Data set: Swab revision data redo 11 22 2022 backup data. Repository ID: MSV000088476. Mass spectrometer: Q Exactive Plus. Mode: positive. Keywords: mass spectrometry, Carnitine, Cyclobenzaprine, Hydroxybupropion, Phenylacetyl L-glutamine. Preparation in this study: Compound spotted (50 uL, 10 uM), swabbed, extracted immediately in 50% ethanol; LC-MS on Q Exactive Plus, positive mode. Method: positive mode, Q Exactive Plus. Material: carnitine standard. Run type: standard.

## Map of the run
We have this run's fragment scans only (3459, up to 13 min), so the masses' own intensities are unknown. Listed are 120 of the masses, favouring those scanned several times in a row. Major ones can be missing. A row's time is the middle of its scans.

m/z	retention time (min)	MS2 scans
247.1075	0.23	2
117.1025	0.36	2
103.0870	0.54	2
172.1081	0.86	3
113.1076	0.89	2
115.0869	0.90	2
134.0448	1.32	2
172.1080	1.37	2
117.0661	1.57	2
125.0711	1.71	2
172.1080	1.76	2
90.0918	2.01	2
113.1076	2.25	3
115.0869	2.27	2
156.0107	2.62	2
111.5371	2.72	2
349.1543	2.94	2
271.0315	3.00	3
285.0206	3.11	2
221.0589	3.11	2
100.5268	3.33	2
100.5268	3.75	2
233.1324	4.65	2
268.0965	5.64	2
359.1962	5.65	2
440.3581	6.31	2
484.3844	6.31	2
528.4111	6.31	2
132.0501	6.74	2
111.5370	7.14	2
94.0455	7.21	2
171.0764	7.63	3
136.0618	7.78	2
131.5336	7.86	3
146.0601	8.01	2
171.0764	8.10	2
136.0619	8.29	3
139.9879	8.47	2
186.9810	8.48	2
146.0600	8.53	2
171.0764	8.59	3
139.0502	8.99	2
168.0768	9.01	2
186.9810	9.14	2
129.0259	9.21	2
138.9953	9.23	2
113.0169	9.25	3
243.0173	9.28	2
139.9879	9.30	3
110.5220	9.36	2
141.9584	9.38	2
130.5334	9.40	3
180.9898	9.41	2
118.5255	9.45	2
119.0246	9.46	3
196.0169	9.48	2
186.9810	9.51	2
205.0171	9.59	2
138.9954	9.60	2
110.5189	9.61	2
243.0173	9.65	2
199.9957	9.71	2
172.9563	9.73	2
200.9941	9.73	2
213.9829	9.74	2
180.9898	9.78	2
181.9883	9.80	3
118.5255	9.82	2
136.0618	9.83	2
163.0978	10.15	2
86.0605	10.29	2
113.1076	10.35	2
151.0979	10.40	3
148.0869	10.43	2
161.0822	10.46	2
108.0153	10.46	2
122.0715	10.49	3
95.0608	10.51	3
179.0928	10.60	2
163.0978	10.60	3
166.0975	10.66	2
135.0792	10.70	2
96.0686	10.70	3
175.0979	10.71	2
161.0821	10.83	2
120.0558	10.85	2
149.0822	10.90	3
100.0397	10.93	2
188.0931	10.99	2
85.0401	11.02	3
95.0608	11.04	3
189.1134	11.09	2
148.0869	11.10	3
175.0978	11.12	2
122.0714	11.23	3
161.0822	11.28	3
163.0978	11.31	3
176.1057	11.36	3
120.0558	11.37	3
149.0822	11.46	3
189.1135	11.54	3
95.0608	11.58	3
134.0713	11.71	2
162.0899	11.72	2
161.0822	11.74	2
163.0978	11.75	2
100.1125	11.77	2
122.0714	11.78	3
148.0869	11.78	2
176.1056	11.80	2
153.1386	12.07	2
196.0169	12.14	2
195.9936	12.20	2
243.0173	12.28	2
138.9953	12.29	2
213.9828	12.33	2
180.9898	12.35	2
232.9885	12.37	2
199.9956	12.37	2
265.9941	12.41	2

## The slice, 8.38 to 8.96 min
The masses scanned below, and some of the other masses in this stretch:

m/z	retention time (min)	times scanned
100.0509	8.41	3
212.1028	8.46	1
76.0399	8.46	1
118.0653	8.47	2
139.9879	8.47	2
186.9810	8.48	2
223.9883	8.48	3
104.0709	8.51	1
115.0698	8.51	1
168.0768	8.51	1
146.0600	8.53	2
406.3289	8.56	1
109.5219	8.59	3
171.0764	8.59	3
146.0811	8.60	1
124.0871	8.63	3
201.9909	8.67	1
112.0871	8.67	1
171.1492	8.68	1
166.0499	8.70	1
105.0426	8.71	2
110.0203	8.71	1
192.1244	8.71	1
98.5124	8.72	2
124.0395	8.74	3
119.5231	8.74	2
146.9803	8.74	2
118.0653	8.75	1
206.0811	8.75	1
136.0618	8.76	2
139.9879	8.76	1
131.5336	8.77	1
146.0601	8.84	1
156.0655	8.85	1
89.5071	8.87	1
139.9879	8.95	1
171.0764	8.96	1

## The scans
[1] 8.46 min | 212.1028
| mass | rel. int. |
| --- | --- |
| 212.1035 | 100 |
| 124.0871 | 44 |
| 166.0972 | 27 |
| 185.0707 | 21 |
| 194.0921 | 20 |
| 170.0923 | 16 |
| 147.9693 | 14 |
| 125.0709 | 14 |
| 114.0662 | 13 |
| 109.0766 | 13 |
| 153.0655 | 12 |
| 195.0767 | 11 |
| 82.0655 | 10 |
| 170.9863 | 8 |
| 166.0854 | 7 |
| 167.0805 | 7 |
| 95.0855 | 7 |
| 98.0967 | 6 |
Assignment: Ion C9H14N3O3+, likely [M+H]+ of C9H13N3O3; structure open.
Peak assignments:
82.0655: C5H8N+ (loss of C4H6N2O3)
95.0855: C7H11+ (loss of C2H3N3O3)
98.0967: C6H12N+ (loss of C3H2N2O3)
109.0766: C6H9N2+ (loss of C3H5NO3)
114.0662: C4H8N3O+ (loss of C5H6O2)
124.0871: C6H10N3+ (loss of C3H4O3)
125.0709: C6H9N2O+ (loss of C3H5NO2)
153.0655: C7H9N2O2+ (loss of C2H5NO)
166.0972: C8H12N3O+ (loss of CH2O2)
170.0923: C7H12N3O2+ (loss of C2H2O)
194.0921: C9H12N3O2+ (loss of H2O)
195.0767: C9H11N2O3+ (loss of NH3)
212.1035: precursor
Ranked candidates for C9H13N3O3 [M+H]+:
N-Acetyl-1-methyl-histidine, CC(=O)NC(Cc1cn(C)cn1)C(=O)O (0.26)
N-Acetyl-3-methylhistidine, CC(=O)NC(Cc1cncn1C)C(=O)O (0.21)
none of these (0.53)

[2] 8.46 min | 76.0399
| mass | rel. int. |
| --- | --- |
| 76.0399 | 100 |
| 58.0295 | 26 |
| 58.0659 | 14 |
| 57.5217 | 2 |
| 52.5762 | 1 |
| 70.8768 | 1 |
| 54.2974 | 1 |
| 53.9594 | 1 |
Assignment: Best ion formula, uncertain: C2H6NO2+.
Peak assignments:
58.0295: C2H4NO+ (loss of H2O)
76.0399: precursor
Ranked candidates for C2H5NO2 [M+H]+:
Glycine, NCC(=O)O (0.14)
2-hydroxyacetamide, NC(=O)CO (0.06)
Acetohydroxamic acid, CC(=O)NO (0.04)
none of these (0.76)

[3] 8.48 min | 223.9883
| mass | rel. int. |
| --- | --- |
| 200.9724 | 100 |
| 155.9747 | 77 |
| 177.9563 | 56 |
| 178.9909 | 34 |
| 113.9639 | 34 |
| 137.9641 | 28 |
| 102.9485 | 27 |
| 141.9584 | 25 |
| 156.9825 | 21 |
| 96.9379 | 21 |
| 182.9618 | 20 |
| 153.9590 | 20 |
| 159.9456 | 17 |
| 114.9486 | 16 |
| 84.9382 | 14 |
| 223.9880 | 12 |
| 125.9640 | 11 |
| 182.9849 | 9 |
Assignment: Reads as inorganic or metal-containing ion.

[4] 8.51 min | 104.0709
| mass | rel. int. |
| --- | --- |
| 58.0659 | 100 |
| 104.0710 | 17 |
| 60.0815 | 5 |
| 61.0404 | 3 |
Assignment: Ion C4H10NO2+, likely [M+H]+ of C4H9NO2; structure open.
Peak assignments:
58.0659: C3H8N+ (loss of CH2O2)
60.0815: C3H10N+ (loss of CO2)
104.0710: precursor
Ranked candidates for C4H9NO2 [M+H]+:
3-amino-1-hydroxybutan-2-one, CC(N)C(=O)CO (0.28)
2-(dimethylamino)-2-hydroxyacetaldehyde, CN(C)C(O)C=O (0.10)
Dimethylglycine, CN(C)CC(=O)O (0.10)
none of these (0.52)

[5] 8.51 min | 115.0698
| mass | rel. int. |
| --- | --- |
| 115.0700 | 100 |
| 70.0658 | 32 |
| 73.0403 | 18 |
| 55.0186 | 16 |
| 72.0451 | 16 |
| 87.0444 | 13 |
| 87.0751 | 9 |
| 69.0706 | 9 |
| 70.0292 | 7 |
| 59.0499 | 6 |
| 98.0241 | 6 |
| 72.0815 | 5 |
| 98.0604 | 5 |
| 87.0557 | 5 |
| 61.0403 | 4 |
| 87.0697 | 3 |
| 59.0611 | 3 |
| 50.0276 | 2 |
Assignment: Losses from the precursor: CO to 87.0751.

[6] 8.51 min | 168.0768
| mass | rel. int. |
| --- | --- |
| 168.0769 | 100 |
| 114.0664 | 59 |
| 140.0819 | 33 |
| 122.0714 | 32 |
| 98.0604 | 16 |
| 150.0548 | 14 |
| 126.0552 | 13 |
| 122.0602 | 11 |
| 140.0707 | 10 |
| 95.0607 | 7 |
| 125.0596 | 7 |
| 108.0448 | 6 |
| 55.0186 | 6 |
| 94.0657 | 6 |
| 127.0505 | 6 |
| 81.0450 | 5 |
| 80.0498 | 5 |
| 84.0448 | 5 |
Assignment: Composition C7H10N3O2+; not identified further.
Peak assignments:
55.0186: C3H3O+ (loss of C4H7N3O)
80.0498: C5H6N+ (loss of C2H4N2O2)
81.0450: C4H5N2+ (loss of C3H5NO2)
84.0448: C4H6NO+ (loss of C3H4N2O)
94.0657: C6H8N+ (loss of CH2N2O2)
95.0607: C5H7N2+ (loss of C2H3NO2)
98.0604: C5H8NO+ (loss of C2H2N2O)
108.0448: C6H6NO+ (loss of CH4N2O)
114.0664: C4H8N3O+ (loss of C3H2O)
122.0714: C6H8N3+ (loss of CH2O2)
126.0552: C6H8NO2+ (loss of CH2N2)
127.0505: C5H7N2O2+ (loss of C2H3N)
140.0819: C6H10N3O+ (loss of CO)
168.0769: precursor

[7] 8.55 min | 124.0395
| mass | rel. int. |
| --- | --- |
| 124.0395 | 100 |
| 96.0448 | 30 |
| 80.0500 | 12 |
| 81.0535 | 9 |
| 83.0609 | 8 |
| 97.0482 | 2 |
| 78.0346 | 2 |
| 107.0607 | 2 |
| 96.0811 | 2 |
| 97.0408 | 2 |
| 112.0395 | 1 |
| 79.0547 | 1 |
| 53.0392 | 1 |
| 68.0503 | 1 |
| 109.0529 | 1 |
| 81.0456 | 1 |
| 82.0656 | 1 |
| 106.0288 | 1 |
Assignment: Likely nicotinic acid, O=C(O)c1cccnc1 (C6H5NO2, [M+H]+).
Peak assignments:
53.0392: C4H5+ (loss of C2HNO2)
68.0503: C4H6N+ (loss of C2O2)
78.0346: C5H4N+ (loss of CH2O2)
80.0500: C5H6N+ (loss of CO2)
96.0448: C5H6NO+ (loss of CO)
124.0395: precursor
Ranked candidates for C6H5NO2 [M+H]+:
nicotinic acid, O=C(O)c1cccnc1 (0.86)
none of these (0.14)

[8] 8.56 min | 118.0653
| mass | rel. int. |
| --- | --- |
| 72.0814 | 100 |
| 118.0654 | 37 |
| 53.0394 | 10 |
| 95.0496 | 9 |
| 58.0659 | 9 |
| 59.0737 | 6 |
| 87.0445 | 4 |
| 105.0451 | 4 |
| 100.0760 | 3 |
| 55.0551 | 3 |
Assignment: Best ion formula, uncertain: C8H8N+. Much of the strong signal is not assigned to this ion.

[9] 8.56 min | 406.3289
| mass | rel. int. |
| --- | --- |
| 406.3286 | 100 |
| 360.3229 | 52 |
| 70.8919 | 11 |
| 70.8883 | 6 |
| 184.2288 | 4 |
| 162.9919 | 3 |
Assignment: Best ion formula, uncertain: C23H45NNaO3+.
Peak assignments:
360.3229: C22H43NNaO+ (loss of CH2O2)
406.3286: precursor
Ranked candidates for C23H45NO3 [M+Na]+:
11-(dodecanoylamino)undecanoic acid, CCCCCCCCCCCC(=O)NCCCCCCCCCCC(=O)O (0.14)
Serinolamide A, CCCCCCCCCCCCCC=CCCC(=O)N(C)C(CO)COC (0.03)
none of these (0.83)

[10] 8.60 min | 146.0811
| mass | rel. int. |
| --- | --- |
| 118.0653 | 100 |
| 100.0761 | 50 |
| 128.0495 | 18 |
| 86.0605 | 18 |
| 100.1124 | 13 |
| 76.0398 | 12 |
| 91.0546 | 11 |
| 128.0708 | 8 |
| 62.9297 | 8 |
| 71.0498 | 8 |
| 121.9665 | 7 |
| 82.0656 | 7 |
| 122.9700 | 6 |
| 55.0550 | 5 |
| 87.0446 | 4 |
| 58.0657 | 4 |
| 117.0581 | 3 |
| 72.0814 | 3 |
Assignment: Ion C6H12NO3+, likely [M+H]+ of C6H11NO3; structure open.

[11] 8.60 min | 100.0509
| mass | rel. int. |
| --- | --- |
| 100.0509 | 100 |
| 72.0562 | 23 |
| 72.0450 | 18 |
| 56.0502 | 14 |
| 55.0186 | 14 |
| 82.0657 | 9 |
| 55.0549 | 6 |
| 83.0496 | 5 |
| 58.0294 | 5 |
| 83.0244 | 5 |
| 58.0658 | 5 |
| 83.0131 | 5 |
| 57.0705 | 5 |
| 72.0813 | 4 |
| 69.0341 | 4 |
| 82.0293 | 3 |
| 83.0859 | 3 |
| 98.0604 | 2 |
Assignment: Best ion formula, uncertain: C3H6N3O+.

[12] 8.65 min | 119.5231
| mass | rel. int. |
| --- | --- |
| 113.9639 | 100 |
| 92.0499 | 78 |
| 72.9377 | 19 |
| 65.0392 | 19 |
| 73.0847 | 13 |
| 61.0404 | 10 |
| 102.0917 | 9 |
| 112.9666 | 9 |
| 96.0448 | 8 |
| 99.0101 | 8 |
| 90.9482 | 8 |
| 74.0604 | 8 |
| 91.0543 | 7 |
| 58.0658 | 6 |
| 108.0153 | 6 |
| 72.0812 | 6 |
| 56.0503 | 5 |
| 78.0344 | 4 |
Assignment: No annotation.

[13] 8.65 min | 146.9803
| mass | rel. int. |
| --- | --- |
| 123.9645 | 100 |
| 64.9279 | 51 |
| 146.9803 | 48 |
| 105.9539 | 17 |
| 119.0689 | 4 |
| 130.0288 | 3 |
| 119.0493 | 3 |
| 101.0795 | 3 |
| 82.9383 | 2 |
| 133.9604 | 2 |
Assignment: Reads as inorganic or metal-containing ion.

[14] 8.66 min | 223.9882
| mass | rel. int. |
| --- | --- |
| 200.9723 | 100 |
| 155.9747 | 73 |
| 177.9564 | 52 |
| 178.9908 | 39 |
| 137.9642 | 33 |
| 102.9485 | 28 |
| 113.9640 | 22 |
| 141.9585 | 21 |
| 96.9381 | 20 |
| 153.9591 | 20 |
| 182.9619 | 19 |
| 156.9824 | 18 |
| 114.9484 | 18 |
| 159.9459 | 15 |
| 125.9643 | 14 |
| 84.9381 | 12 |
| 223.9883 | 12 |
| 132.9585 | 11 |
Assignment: Reads as inorganic or metal-containing ion.

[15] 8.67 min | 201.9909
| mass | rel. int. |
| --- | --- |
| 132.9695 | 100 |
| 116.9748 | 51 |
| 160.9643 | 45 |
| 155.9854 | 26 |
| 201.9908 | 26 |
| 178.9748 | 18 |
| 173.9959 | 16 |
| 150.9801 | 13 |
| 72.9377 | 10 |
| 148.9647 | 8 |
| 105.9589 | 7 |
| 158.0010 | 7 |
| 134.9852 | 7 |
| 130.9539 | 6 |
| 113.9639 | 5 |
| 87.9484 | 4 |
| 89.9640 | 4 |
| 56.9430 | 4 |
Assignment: Reads as inorganic or metal-containing ion.

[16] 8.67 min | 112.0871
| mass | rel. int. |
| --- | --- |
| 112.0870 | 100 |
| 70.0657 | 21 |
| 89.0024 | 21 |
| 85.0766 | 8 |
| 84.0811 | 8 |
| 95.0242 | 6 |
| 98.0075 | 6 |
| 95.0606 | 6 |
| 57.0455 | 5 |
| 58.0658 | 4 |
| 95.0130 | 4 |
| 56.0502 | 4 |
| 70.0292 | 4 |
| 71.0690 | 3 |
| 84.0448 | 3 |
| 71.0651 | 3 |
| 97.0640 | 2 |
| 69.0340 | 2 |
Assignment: Ion C5H10N3+, likely [M+H]+ of C5H9N3; structure open.

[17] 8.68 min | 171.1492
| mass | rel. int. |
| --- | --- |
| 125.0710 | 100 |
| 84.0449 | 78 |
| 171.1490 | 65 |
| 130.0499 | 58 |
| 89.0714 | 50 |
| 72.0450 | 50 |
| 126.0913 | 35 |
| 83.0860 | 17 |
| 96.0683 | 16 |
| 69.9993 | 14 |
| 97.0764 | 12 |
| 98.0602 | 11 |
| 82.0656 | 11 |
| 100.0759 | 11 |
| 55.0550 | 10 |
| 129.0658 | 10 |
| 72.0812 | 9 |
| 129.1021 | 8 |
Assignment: Ion C9H19N2O+, likely [M+H]+ of C9H18N2O; structure open.
Peak assignments:
55.0550: C4H7+ (loss of C5H12N2O)
72.0450: C3H6NO+ (loss of C6H13N)
72.0812: C4H10N+ (loss of C5H9NO)
82.0656: C5H8N+ (loss of C4H11NO)
83.0860: C6H11+ (loss of C3H8N2O)
84.0449: C4H6NO+ (loss of C5H13N)
89.0714: C3H9N2O+ (loss of C6H10)
97.0764: C5H9N2+ (loss of C4H10O)
98.0602: C5H8NO+ (loss of C4H11N)
100.0759: C5H10NO+ (loss of C4H9N)
126.0913: C7H12NO+ (loss of C2H7N)
129.1021: C6H13N2O+ (loss of C3H6)
171.1490: precursor

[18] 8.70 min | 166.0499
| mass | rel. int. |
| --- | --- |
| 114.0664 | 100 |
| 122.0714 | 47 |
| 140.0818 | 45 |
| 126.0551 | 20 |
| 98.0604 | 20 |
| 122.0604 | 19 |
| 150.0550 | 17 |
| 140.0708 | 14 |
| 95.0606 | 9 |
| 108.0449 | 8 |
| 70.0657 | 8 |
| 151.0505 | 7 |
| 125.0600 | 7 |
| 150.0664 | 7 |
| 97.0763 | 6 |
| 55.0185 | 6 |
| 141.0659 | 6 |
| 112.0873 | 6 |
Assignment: Ion C8H8NO3+, likely [M+H]+ of C8H7NO3; structure open. Much of the strong signal is not assigned to this ion.

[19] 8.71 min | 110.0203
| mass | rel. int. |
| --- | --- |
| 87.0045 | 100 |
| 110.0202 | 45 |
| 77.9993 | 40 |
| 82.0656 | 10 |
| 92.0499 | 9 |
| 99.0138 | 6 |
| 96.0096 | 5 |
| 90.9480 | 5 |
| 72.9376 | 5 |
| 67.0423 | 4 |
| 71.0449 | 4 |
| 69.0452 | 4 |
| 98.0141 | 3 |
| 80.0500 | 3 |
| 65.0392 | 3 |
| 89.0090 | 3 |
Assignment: Not annotated.

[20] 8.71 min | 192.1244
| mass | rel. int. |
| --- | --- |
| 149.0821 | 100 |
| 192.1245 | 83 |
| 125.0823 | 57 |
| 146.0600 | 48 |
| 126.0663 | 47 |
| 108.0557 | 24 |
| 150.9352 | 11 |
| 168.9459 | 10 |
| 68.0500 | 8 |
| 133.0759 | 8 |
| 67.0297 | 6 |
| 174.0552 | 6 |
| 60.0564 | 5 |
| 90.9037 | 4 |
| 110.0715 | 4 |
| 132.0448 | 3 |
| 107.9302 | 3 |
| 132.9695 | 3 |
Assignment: Composition C9H14N5+; not identified further.
Peak assignments:
67.0297: C3H3N2+ (loss of C6H11N3)
68.0500: C4H6N+ (loss of C5H8N4)
108.0557: C5H6N3+ (loss of C4H8N2)
125.0823: C5H9N4+ (loss of C4H5N)
133.0759: C8H9N2+ (loss of CH5N3)
149.0821: C7H9N4+ (loss of C2H5N)
192.1245: precursor

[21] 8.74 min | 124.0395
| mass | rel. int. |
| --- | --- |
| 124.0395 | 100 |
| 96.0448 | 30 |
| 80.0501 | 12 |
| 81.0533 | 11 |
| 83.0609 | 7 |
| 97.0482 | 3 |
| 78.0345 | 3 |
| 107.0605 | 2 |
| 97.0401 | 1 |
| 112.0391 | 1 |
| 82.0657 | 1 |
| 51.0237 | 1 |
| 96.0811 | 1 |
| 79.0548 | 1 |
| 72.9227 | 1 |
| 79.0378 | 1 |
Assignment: Likely nicotinic acid, O=C(O)c1cccnc1 (C6H5NO2, [M+H]+).
Peak assignments:
78.0345: C5H4N+ (loss of CH2O2)
80.0501: C5H6N+ (loss of CO2)
96.0448: C5H6NO+ (loss of CO)
124.0395: precursor
Ranked candidates for C6H5NO2 [M+H]+:
nicotinic acid, O=C(O)c1cccnc1 (0.87)
none of these (0.13)

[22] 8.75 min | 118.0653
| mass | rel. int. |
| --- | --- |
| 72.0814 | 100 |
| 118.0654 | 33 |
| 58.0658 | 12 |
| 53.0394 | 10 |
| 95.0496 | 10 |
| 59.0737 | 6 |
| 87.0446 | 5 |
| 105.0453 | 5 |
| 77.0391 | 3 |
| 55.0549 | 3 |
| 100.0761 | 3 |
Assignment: Composition C8H8N+; not identified further.

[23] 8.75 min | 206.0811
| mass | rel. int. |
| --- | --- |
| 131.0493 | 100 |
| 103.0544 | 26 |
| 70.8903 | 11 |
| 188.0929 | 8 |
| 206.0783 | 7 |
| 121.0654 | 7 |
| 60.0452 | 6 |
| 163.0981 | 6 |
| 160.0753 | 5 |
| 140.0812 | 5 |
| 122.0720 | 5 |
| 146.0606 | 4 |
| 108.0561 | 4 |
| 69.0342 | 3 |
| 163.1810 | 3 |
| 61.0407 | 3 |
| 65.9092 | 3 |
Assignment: Composition C11H12NO3+; not identified further.
Peak assignments:
60.0452: C2H6NO+ (loss of C9H6O2)
103.0544: C8H7+ (loss of C3H5NO3)
121.0654: C8H9O+ (loss of C3H3NO2)
131.0493: C9H7O+ (loss of C2H5NO2)
146.0606: C9H8NO+ (loss of C2H4O2)
160.0753: C10H10NO+ (loss of CH2O2)

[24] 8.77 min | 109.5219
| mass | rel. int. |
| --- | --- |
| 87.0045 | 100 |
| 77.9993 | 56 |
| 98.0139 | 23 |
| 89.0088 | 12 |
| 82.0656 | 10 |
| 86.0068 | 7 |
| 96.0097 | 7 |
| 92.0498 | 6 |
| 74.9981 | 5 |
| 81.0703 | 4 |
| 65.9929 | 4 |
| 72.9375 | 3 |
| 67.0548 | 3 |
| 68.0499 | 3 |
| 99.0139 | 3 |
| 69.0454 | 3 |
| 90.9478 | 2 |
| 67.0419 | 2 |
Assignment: Unknown.

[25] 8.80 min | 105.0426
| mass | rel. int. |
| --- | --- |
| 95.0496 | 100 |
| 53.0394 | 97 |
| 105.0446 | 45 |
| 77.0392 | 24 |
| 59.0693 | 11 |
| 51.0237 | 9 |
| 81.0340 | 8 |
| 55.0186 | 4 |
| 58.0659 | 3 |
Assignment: By mass alone: 53.0394 C4H5+, 51.0237 C4H3+.

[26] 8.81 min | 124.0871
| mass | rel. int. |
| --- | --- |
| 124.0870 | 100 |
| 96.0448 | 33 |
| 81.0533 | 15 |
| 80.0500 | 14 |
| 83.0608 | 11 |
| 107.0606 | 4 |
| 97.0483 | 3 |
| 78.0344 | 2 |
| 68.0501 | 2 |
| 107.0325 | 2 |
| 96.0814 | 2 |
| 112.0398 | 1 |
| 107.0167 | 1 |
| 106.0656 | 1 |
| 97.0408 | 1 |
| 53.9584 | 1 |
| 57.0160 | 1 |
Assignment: Best ion formula, uncertain: C6H10N3+. This spectrum alone may not be enough to confirm it.

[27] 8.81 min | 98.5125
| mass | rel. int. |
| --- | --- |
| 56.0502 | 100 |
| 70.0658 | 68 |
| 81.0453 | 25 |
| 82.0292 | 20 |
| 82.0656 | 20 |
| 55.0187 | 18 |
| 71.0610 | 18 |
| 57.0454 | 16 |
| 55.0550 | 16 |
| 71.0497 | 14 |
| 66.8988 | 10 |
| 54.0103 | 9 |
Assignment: Not annotated.

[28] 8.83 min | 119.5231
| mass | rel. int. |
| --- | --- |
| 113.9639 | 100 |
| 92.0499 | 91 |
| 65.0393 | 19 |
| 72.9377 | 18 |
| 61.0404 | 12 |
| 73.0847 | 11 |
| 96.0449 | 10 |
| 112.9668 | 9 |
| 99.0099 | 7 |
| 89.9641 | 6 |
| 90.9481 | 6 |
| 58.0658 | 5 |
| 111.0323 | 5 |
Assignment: No confident match or formula.

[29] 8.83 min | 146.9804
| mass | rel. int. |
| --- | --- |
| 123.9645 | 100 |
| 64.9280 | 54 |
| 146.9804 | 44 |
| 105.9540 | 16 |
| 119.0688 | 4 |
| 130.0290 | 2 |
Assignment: Reads as inorganic or metal-containing ion.

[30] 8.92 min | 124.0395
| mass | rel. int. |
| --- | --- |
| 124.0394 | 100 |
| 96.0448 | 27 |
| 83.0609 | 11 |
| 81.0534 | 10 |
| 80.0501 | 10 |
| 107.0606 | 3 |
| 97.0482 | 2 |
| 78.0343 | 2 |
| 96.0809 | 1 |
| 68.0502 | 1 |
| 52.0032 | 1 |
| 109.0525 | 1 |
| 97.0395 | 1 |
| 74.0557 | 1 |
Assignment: Likely nicotinic acid, O=C(O)c1cccnc1 (C6H5NO2, [M+H]+).
Peak assignments:
78.0343: C5H4N+ (loss of CH2O2)
80.0501: C5H6N+ (loss of CO2)
96.0448: C5H6NO+ (loss of CO)
124.0394: precursor
Ranked candidates for C6H5NO2 [M+H]+:
nicotinic acid, O=C(O)c1cccnc1 (0.86)
none of these (0.14)

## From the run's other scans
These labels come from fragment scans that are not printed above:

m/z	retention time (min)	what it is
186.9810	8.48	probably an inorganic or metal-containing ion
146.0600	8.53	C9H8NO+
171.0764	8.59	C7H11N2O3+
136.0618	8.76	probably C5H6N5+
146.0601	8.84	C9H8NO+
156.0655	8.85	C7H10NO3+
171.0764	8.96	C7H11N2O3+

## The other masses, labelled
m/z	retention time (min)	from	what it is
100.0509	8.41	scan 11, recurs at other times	tentatively C3H6N3O+ (perhaps background, or a peak's tail)
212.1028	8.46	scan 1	probably C9H13N3O3 [M+H]+
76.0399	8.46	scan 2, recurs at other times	tentatively C2H6NO2+ (perhaps background, or a peak's tail)
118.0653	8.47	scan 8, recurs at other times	tentatively C8H8N+ (the spectrum may be mixed) (perhaps background, or a peak's tail)
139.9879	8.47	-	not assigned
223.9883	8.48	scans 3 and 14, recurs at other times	probably an inorganic or metal-containing ion (perhaps background, or a peak's tail)
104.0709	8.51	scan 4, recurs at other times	probably C4H9NO2 [M+H]+ (perhaps background, or a peak's tail)
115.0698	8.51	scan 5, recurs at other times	not assigned (perhaps background, or a peak's tail)
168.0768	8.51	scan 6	C7H10N3O2+
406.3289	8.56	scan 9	tentatively C23H45NNaO3+
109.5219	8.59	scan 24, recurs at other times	not assigned (perhaps background, or a peak's tail)
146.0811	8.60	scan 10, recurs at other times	probably C6H11NO3 [M+H]+ (perhaps background, or a peak's tail)
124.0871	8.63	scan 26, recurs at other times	tentatively C6H10N3+ (perhaps background, or a peak's tail)
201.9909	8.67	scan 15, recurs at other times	probably an inorganic or metal-containing ion (perhaps background, or a peak's tail)
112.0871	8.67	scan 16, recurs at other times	probably C5H9N3 [M+H]+ (perhaps background, or a peak's tail)
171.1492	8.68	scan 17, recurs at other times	probably C9H18N2O [M+H]+ (perhaps background, or a peak's tail)
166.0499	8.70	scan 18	probably C8H7NO3 [M+H]+ (the spectrum may be mixed)
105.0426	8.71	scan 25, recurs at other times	not assigned (perhaps background, or a peak's tail)
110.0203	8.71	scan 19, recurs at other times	not assigned (perhaps background, or a peak's tail)
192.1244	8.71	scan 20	C9H14N5+
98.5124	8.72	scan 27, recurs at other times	not assigned (perhaps background, or a peak's tail)
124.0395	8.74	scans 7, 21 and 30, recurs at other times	likely nicotinic acid, C6H5NO2 [M+H]+ (perhaps background, or a peak's tail)
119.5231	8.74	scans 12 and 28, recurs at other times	not assigned (perhaps background, or a peak's tail)
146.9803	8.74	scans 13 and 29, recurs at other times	probably an inorganic or metal-containing ion (perhaps background, or a peak's tail)
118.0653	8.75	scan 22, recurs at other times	probably C8H8N+ (perhaps background, or a peak's tail)
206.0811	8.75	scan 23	C11H12NO3+
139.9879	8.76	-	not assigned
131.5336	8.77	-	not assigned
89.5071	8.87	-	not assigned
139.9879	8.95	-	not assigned